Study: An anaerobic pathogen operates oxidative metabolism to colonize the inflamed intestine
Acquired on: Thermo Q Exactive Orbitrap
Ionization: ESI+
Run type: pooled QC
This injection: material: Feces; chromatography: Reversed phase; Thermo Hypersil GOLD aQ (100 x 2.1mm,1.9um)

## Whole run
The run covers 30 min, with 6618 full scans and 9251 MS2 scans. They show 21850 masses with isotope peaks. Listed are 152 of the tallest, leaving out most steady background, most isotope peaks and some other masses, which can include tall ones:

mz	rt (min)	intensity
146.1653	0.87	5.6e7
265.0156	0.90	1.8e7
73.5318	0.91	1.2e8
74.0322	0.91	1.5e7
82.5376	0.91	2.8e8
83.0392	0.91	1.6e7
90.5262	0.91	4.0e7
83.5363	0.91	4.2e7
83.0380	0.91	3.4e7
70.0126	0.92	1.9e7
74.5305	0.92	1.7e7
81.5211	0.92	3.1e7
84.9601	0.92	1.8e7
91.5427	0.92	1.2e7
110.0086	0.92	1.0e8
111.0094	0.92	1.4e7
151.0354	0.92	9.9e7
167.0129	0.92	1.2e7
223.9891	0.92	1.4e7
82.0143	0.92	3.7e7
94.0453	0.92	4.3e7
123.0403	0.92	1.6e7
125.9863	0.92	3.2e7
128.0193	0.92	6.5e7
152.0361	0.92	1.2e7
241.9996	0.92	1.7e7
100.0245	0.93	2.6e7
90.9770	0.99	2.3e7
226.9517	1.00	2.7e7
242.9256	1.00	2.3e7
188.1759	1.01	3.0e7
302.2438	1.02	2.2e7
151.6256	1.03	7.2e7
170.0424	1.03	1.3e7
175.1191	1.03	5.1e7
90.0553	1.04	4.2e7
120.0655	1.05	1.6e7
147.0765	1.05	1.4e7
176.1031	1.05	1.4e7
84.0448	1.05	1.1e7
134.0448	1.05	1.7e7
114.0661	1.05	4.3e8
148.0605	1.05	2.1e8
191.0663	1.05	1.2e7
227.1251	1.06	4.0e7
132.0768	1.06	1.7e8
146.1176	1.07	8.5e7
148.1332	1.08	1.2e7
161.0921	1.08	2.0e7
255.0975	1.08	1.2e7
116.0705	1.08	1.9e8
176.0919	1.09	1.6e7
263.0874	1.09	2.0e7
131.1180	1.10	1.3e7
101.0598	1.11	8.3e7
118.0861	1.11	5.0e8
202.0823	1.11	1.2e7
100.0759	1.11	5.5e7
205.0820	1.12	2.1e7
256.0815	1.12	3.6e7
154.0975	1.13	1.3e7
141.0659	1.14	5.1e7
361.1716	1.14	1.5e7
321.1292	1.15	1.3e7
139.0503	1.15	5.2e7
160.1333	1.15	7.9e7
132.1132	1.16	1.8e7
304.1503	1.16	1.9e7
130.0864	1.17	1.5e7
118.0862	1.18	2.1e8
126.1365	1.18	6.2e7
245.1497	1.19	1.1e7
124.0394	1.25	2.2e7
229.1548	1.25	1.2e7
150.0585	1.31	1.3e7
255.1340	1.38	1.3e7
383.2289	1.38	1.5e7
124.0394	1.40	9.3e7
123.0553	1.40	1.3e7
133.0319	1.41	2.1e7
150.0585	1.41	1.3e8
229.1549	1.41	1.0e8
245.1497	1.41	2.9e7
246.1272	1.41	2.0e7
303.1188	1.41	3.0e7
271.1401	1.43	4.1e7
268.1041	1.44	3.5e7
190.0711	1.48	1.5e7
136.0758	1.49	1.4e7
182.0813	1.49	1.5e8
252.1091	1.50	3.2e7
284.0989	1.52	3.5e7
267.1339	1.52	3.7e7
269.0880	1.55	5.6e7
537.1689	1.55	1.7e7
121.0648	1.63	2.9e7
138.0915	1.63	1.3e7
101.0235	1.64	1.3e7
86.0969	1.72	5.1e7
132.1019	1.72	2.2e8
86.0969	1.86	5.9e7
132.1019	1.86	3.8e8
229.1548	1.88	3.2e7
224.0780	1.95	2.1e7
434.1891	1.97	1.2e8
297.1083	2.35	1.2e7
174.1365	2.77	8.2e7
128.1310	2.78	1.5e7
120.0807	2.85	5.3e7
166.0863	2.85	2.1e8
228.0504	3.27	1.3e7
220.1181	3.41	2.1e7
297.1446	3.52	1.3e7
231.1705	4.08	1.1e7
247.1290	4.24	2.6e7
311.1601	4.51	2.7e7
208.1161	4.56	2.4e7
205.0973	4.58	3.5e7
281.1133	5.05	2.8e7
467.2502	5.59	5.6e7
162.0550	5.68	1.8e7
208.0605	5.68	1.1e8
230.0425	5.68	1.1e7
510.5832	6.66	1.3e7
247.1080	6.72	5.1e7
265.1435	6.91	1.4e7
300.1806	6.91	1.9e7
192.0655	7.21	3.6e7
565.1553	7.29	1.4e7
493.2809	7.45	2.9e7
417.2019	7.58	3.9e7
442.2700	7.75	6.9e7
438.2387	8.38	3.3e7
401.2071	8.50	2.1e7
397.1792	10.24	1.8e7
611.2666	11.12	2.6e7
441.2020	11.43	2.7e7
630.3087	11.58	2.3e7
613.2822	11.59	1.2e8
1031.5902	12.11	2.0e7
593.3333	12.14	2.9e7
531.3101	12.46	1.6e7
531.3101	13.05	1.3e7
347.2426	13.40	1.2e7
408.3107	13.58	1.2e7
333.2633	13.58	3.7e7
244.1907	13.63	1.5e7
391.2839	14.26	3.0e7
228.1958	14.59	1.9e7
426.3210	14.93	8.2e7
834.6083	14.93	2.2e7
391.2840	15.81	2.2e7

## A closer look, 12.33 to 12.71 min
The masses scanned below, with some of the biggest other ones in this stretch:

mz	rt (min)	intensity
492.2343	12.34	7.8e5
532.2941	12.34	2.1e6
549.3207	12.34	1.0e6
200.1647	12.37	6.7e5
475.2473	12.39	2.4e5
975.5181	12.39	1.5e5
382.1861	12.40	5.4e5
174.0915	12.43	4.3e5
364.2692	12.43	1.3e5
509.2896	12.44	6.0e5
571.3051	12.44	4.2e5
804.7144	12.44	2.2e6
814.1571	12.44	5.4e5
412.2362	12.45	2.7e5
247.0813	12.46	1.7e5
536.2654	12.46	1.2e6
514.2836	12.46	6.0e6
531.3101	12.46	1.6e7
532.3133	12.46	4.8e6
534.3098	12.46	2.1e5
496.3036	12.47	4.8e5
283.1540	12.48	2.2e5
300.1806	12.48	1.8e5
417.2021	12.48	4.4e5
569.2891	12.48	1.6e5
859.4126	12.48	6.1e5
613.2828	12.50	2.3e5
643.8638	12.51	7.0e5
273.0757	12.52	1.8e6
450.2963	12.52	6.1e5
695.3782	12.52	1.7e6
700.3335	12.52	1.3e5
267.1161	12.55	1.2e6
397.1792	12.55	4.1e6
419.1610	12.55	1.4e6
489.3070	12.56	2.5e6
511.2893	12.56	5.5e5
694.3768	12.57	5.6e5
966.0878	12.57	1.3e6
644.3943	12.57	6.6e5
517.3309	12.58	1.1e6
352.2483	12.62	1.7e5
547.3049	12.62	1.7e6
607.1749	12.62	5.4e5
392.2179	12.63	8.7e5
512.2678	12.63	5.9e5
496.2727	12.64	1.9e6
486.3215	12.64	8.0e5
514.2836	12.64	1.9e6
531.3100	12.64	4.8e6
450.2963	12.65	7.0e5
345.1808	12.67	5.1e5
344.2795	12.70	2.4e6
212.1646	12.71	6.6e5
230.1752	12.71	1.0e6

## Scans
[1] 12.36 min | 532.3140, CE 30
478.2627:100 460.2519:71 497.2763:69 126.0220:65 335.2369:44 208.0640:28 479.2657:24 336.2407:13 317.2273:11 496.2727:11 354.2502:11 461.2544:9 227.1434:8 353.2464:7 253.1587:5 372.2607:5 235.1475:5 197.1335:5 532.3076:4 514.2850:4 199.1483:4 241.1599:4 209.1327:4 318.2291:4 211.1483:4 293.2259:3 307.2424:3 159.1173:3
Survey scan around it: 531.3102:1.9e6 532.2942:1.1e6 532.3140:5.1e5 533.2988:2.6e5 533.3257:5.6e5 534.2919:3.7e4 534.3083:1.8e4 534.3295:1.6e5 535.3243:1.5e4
Ion C26H47N2O7S+, likely [M+NH4]+ of C26H43NO7S; structure open. Estimated probability 0.91. Class: Steroids and steroid derivatives. The selected precursor is its M+1 isotope peak. The spectrum may be mixed.

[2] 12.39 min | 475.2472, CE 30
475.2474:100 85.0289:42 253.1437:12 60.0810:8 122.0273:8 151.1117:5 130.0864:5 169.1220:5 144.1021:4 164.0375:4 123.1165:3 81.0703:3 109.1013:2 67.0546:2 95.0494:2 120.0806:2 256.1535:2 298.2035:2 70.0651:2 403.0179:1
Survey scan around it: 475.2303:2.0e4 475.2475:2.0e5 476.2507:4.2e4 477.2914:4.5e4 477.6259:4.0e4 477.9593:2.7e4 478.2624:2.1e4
Ion C22H39N2O7S+, likely [M+H]+ of C22H38N2O7S; structure open. Estimated probability 0.78.
Chance of each structure for C22H38N2O7S [M+H]+:
  CCCCCC=CC(CC(=O)OC(CC(=O)[O-])C[N+](C)(C)C)SCC(NC(C)=O)C(=O)O (in silico): 0.15
  none of these: 0.85
Fragment ions:
  60.0810 C3H10N+
  67.0546 C5H7+
  70.0651 C4H8N+
  81.0703 C6H9+
  85.0289 C4H5O2+
  95.0494 C6H7O+
  109.1013 C8H13+
  120.0806 C8H10N+
  122.0273 C3H8NO2S+
  123.1165 C9H15+
  130.0864 C6H12NO2+
  144.1021 C7H14NO2+
  151.1117 C10H15O+
  164.0375 C5H10NO3S+
  169.1220 C10H17O2+
  253.1437 C14H21O4+
  475.2474 precursor

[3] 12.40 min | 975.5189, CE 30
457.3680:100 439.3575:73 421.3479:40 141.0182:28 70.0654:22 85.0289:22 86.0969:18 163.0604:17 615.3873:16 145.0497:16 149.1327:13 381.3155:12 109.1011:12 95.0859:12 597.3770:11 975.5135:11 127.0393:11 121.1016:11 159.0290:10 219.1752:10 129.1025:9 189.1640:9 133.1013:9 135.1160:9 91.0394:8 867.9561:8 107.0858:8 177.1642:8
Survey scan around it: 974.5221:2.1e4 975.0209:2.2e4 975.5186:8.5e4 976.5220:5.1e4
Small ions: 163.0604 C6H11O5+, 159.0290 C6H7O5+, 149.1327 C11H17+, 145.0497 C6H9O4+, 141.0182 C6H5O4+, 133.1013 C10H13+, 129.1025 C6H13N2O+, 127.0393 C6H7O3+, 121.1016 C9H13+, 109.1011 C8H13+, 107.0858 C8H11+, 95.0859 C7H11+, 91.0394 C3H7O3+, 86.0969 C5H12N+, 85.0289 C4H5O2+, 70.0654 C4H8N+. Often a marker: 163.0604 (hexose oxonium), 86.0969 (leucine or isoleucine immonium), 70.0654 (proline immonium); isomers are possible.

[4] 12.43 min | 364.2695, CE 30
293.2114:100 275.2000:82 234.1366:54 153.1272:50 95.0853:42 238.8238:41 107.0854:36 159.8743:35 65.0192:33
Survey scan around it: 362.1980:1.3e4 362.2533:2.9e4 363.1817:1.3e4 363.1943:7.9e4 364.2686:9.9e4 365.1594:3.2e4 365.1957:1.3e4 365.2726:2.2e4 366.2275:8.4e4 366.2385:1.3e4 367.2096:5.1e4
Ion formula probably C18H38NO6+. Estimated probability 0.51.
Chance of each structure for C18H34O6 [M+NH4]+:
  Phloionic acid, O=C(O)CCCCCCCC(O)C(O)CCCCCCCC(=O)O: 0.46
  none of these: 0.54
Fragment ions:
  95.0853 C7H11+
  107.0854 C8H11+
  153.1272 C10H17O+
  275.2000 C18H27O2+
  293.2114 C18H29O3+

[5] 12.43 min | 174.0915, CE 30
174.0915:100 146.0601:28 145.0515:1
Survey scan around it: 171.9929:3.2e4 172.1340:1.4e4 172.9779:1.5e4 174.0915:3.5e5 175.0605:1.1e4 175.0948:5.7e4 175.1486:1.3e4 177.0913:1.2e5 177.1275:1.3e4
Ion C11H12NO+, likely [M+H]+ of C11H11NO; structure open. Estimated probability 0.87.
Fragment ions:
  146.0601 C9H8NO+
  174.0915 precursor

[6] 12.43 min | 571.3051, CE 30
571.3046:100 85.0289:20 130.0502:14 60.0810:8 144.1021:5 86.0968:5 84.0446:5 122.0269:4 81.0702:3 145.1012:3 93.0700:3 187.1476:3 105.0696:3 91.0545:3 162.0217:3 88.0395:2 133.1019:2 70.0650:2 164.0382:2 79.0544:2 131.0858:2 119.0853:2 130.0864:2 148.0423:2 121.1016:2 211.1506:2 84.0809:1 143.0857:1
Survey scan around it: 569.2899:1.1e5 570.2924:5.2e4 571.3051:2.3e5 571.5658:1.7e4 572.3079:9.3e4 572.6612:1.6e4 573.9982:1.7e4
Ion formula probably C28H47N2O8S+. This ion alone may not settle the call. Estimated probability 0.51.
Fragment ions:
  60.0810 C3H10N+
  70.0650 C4H8N+
  79.0544 C6H7+
  81.0702 C6H9+
  84.0446 C4H6NO+
  84.0809 C5H10N+
  85.0289 C4H5O2+
  86.0968 C5H12N+
  88.0395 C3H6NO2+
  91.0545 C7H7+
  93.0700 C7H9+
  105.0696 C8H9+
  119.0853 C9H11+
  121.1016 C9H13+
  122.0269 C3H8NO2S+
  130.0502 C5H8NO3+
  130.0864 C6H12NO2+
  131.0858 C10H11+
  133.1019 C10H13+
  143.0857 C11H11+
  144.1021 C7H14NO2+
  145.1012 C11H13+
  148.0423 C5H10NO2S+
  162.0217 C5H8NO3S+
  164.0382 C5H10NO3S+
  187.1476 C14H19+
  571.3046 precursor

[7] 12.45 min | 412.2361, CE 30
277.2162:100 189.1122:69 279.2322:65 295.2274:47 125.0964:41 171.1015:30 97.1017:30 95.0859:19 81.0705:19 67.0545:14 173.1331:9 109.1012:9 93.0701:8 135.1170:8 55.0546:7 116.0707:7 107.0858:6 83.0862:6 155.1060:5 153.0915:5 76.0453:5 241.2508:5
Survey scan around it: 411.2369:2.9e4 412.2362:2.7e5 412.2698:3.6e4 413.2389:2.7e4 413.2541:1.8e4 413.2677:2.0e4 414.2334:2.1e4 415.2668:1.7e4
Ion formula probably C18H38NO7S+. Estimated probability 0.72.
Fragment ions:
  55.0546 C4H7+
  67.0545 C5H7+
  81.0705 C6H9+
  83.0862 C6H11+
  93.0701 C7H9+
  95.0859 C7H11+
  97.1017 C7H13+
  107.0858 C8H11+
  109.1012 C8H13+
  125.0964 C8H13O+
  135.1170 C10H15+
  153.0915 C9H13O2+
  155.1060 C9H15O2+
  171.1015 C9H15O3+
  173.1331 C13H17+
  189.1122 C9H17O4+

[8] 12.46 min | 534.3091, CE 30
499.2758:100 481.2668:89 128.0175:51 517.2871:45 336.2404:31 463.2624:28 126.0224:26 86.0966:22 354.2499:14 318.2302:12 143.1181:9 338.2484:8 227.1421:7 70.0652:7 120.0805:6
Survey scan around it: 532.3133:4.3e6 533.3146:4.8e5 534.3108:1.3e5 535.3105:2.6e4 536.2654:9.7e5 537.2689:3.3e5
Small ions: 143.1181 C7H15N2O+, 120.0805 C8H10N+, 86.0966 C5H12N+, 70.0652 C4H8N+. Often a marker: 86.0966 (leucine or isoleucine immonium); isomers are possible.

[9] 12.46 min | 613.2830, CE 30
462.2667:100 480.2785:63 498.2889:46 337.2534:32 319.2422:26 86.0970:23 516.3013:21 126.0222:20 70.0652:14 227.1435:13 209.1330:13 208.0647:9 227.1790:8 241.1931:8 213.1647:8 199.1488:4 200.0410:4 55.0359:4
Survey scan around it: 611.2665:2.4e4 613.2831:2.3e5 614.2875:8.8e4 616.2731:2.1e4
Ion formula C26H49N2O10S2+; adduct and structure open.

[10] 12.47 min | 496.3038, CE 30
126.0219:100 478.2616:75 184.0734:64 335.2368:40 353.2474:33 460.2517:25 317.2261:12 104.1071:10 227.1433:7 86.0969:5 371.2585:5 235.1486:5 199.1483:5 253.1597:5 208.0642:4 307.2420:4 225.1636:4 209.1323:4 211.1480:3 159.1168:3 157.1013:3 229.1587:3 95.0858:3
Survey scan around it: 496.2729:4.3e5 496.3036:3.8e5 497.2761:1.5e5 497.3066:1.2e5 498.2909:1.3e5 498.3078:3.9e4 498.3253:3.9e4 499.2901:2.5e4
Ion C23H47NO8P+, likely [M+H]+ of C23H46NO8P; structure open. The spectrum may be mixed.

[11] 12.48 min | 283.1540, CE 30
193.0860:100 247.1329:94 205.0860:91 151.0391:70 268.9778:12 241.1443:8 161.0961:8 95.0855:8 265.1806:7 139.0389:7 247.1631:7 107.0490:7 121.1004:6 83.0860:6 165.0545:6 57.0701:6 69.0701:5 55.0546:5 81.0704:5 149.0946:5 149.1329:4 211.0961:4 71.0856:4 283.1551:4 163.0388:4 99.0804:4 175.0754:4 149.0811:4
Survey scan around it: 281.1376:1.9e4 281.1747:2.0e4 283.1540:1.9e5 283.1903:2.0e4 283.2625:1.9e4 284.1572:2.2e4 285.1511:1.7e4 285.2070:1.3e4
Ion C15H23O5+, likely [M+H]+ of C15H22O5; structure open. Estimated probability 0.84.
Fragment ions:
  55.0546 C4H7+
  57.0701 C4H9+
  69.0701 C5H9+
  71.0856 C5H11+
  81.0704 C6H9+
  83.0860 C6H11+
  95.0855 C7H11+
  99.0804 C6H11O+
  107.0490 C7H7O+
  121.1004 C9H13+
  139.0389 C7H7O3+
  149.1329 C11H17+
  151.0391 C8H7O3+
  161.0961 C11H13O+
  165.0545 C9H9O3+
  193.0860 C11H13O3+
  205.0860 C12H13O3+
  211.0961 C11H15O4+
  241.1443 C13H21O4+
  247.1329 C15H19O3+
  283.1551 precursor

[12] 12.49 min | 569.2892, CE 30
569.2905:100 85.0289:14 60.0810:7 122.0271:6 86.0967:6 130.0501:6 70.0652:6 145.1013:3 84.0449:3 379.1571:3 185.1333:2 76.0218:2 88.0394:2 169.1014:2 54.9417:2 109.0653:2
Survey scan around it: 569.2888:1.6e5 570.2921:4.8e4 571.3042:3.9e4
Ranked ion formulas (unconfirmed): C28H45N2O8S+ 0.53. If C28H45N2O8S+: fragments: 379.1571 C20H27O5S+, 185.1333 C14H17+, 169.1014 C13H13+, 145.1013 C11H13+, 130.0501 C5H8NO3+, 122.0271 C3H8NO2S+, 109.0653 C7H9O+, 88.0394 C3H6NO2+, 86.0967 C5H12N+, 85.0289 C4H5O2+, 84.0449 C4H6NO+, 76.0218 C2H6NS+, 70.0652 C4H8N+, 60.0810 C3H10N+.

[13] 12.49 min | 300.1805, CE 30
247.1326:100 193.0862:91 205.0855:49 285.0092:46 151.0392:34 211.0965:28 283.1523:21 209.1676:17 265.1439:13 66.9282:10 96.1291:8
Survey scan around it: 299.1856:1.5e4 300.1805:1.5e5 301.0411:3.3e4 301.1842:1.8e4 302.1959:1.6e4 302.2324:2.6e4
Elutes with scan 11, and together they fit one molecule, C15H22O5, as [M+H]+ there and [M+NH4]+ here. The ion is then C15H26NO5+.
Fragment ions:
  151.0392 C8H7O3+
  205.0855 C12H13O3+
  211.0965 C11H15O4+
  247.1326 C15H19O3+
  265.1439 C15H21O4+

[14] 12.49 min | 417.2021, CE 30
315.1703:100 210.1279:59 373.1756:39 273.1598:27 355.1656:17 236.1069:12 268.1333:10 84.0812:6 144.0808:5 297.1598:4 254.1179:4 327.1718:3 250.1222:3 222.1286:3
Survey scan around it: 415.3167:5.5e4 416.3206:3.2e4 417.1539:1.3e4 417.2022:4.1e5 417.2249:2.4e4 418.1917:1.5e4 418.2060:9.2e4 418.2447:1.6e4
Ion formula probably C22H29N2O6+. Estimated probability 0.75.
Fragment ions:
  84.0812 C5H10N+
  144.0808 C10H10N+
  210.1279 C15H16N+
  236.1069 C16H14NO+
  268.1333 C17H18NO2+
  273.1598 C16H21N2O2+
  297.1598 C18H21N2O2+
  315.1703 C18H23N2O3+
  355.1656 C20H23N2O4+
  373.1756 C20H25N2O5+

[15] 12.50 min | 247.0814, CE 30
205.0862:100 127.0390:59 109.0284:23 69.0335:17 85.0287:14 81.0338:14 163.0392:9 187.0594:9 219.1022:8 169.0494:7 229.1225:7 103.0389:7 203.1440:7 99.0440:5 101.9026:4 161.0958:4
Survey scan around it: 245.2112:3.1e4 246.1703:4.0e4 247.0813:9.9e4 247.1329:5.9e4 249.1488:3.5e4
Ion formula C10H15O7+; adduct and structure open. A better scan would help confirm this. Estimated probability 0.97.
Chance of each structure:
  CC(=O)OC1C2COC(O2)C(OC(C)=O)C1O as [M+H]+: 0.09
  cellulose acetate, CC(=O)OCC1OC(O)C(OC(C)=O)C(O)C1O as [M+H-H2O]+: 0.04
  CC(=O)OC1C2OCC(O2)C(O)C1OC(C)=O as [M+H]+: 0.04
  CC(=O)OCC1OC(O)(COC(C)=O)C(O)C1O as [M+H-H2O]+: 0.04
  none of these: 0.79
Fragment ions:
  69.0335 C4H5O+
  81.0338 C5H5O+
  85.0287 C4H5O2+
  99.0440 C5H7O2+
  103.0389 C4H7O3+
  109.0284 C6H5O2+
  127.0390 C6H7O3+
  163.0392 C9H7O3+
  169.0494 C8H9O4+
  187.0594 C8H11O5+

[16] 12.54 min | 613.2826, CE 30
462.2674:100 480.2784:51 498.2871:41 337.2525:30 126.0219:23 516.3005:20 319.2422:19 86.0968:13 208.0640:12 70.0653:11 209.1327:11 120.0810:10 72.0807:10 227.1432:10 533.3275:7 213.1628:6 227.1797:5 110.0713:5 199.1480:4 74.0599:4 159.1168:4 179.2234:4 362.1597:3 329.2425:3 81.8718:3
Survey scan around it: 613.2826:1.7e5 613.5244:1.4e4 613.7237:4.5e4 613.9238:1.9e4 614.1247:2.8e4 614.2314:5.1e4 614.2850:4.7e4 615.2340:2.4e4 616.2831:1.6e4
Ion formula C26H49N2O10S2+; adduct and structure open. Estimated probability 0.93. Class: Steroids and steroid derivatives.
Fragment ions:
  70.0653 C4H8N+
  72.0807 C4H10N+
  74.0599 C3H8NO+
  86.0968 C5H12N+
  120.0810 C8H10N+
  126.0219 C2H8NO3S+
  159.1168 C12H15+
  199.1480 C15H19+
  208.0640 C7H14NO4S+
  227.1432 C16H19O+
  227.1797 C17H23+
  516.3005 C26H46NO7S+
  533.3275 C26H49N2O7S+

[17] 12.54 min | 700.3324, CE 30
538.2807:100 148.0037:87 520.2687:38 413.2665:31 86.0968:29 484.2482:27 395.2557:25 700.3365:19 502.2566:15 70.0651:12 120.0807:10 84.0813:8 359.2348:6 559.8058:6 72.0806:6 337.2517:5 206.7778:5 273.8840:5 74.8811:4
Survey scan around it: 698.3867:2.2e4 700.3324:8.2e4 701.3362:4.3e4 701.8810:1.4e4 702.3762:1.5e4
[M+Na]+ of C32H55NO12S; a weak lead is CC(CCC(=O)NCCS(=O)(=O)O)C1CCC2C3C(O)CC4CC(OC5OC(CO)C(O)C(O)C5O)CCC4(C)C3CC(O)C12C or something close to it. This ion alone may not settle the call. Estimated probability 0.51.
Fragment ions:
  70.0651 C4H8N+
  72.0806 C4H10N+
  84.0813 C5H10N+
  86.0968 C5H12N+
  120.0807 C8H10N+
  337.2517 C24H33O+
  395.2557 C24H36NaO3+
  413.2665 C24H38NaO4+
  538.2807 C26H45NNaO7S+
  700.3365 precursor

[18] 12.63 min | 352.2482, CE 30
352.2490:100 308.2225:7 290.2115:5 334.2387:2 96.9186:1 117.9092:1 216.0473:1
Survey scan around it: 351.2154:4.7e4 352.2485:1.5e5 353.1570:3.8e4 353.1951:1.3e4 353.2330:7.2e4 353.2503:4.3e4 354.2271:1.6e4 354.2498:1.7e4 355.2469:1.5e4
Ion formula C20H34NO4+; adduct and structure open. Estimated probability 0.97.
Fragment ions:
  290.2115 C18H28NO2+
  308.2225 C18H30NO3+
  334.2387 C20H32NO3+
  352.2490 precursor

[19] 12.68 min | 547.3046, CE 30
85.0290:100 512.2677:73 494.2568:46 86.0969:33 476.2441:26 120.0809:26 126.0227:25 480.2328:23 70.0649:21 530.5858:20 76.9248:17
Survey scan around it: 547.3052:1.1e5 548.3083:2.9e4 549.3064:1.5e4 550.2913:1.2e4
Mass differences fit H2O + NH3 to 512.2677. Small ions: 120.0809 C8H10N+, 86.0969 C5H12N+, 85.0290 C4H5O2+, 70.0649 C4H8N+. Often a marker: 120.0809 (phenylalanine immonium), 86.0969 (leucine or isoleucine immonium), 70.0649 (proline immonium); isomers are possible. Ranked ion formulas (unconfirmed): C26H47N2O8S+ 0.47.

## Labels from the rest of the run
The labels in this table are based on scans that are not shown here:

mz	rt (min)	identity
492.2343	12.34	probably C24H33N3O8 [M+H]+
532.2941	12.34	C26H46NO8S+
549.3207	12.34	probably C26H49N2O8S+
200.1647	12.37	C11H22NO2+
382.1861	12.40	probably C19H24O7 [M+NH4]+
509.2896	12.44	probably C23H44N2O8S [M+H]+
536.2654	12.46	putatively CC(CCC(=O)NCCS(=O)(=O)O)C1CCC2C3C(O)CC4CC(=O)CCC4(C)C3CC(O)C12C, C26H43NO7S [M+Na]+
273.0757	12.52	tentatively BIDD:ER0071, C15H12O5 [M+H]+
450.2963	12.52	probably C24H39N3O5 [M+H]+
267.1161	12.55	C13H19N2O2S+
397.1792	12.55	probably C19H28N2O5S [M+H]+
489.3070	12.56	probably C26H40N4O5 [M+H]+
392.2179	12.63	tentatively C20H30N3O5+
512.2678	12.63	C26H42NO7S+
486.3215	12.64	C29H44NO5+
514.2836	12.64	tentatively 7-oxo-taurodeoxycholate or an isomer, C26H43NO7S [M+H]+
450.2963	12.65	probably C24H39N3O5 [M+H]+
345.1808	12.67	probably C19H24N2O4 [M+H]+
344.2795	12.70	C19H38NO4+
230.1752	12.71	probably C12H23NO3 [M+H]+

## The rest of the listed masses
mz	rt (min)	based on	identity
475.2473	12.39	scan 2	probably C22H38N2O7S [M+H]+
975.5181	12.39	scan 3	unlabelled
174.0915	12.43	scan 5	probably C11H11NO [M+H]+
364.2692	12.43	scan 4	tentatively C18H38NO6+
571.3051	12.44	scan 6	tentatively C28H47N2O8S+
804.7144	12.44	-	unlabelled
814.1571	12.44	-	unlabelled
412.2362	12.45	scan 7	tentatively C18H38NO7S+
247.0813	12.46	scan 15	probably C10H15O7+
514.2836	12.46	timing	probably [M+H]+ of the molecule that gives 536.2654 (C26H43NO7S)
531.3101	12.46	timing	probably [M+NH4]+ of the molecule that gives 536.2654 (C26H43NO7S)
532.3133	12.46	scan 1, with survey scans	probably an isotope peak of 531.3101
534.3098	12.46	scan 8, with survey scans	probably an isotope peak of 531.3101
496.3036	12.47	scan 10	probably C23H46NO8P [M+H]+ (the spectrum may be mixed)
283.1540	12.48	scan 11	probably C15H22O5 [M+H]+
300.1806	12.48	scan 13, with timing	probably [M+NH4]+ of the molecule that gives 283.1540 (C15H22O5)
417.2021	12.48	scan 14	tentatively C22H29N2O6+
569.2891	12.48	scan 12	unlabelled
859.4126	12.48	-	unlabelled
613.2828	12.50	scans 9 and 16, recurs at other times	probably C26H49N2O10S2+ (perhaps background, or a peak's tail)
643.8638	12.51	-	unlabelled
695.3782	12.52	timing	probably [M+NH4]+ of the molecule that gives 700.3335 (C32H55NO12S)
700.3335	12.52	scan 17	tentatively CC(CCC(=O)NCCS(=O)(=O)O)C1CCC2C3C(O)CC4CC(OC5OC(CO)C(O)C(O)C5O)CCC4(C)C3CC(O)C12C or an isomer, C32H55NO12S [M+Na]+
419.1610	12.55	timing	probably [M+Na]+ of the molecule that gives 397.1792 (C19H28N2O5S)
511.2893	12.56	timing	probably [M+Na]+ of the molecule that gives 489.3070 (C26H40N4O5)
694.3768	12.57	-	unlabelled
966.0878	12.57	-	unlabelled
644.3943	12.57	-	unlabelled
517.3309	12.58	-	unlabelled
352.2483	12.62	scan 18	C20H34NO4+
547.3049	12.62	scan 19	unlabelled
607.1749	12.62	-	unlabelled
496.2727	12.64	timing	probably [M+H-H2O]+ of the molecule that gives 514.2836 (tentatively 7-oxo-taurodeoxycholate or an isomer)
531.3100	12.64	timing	probably [M+NH4]+ of the molecule that gives 514.2836 (tentatively 7-oxo-taurodeoxycholate or an isomer)
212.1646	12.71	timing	probably [M+H-H2O]+ of the molecule that gives 230.1752 (C12H23NO3)

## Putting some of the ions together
- At 12.46 min, 3 masses probably come from one molecule, putatively CC(CCC(=O)NCCS(=O)(=O)O)C1CCC2C3C(O)CC4CC(=O)CCC4(C)C3CC(O)C12C (C26H43NO7S): 536.2654 [M+Na]+, 514.2836 [M+H]+ and 531.3101 [M+NH4]+.
- At 12.48 min, 2 masses probably come from one molecule, C15H22O5: 283.1540 [M+H]+ and 300.1806 [M+NH4]+.
- At 12.52 min, 2 masses probably come from one molecule, tentatively CC(CCC(=O)NCCS(=O)(=O)O)C1CCC2C3C(O)CC4CC(OC5OC(CO)C(O)C(O)C5O)CCC4(C)C3CC(O)C12C or an isomer (C32H55NO12S): 700.3335 [M+Na]+ and 695.3782 [M+NH4]+.
- At 12.55 min, 2 masses probably come from one molecule, C19H28N2O5S: 397.1792 [M+H]+ and 419.1610 [M+Na]+.
- At 12.56 min, 2 masses probably come from one molecule, C26H40N4O5: 489.3070 [M+H]+ and 511.2893 [M+Na]+.
- At 12.64 min, 3 masses probably come from one molecule, tentatively 7-oxo-taurodeoxycholate or an isomer (C26H43NO7S): 514.2836 [M+H]+, 531.3100 [M+NH4]+ and 496.2727 [M+H-H2O]+.
- At 12.71 min, 2 masses probably come from one molecule, C12H23NO3: 230.1752 [M+H]+ and 212.1646 [M+H-H2O]+.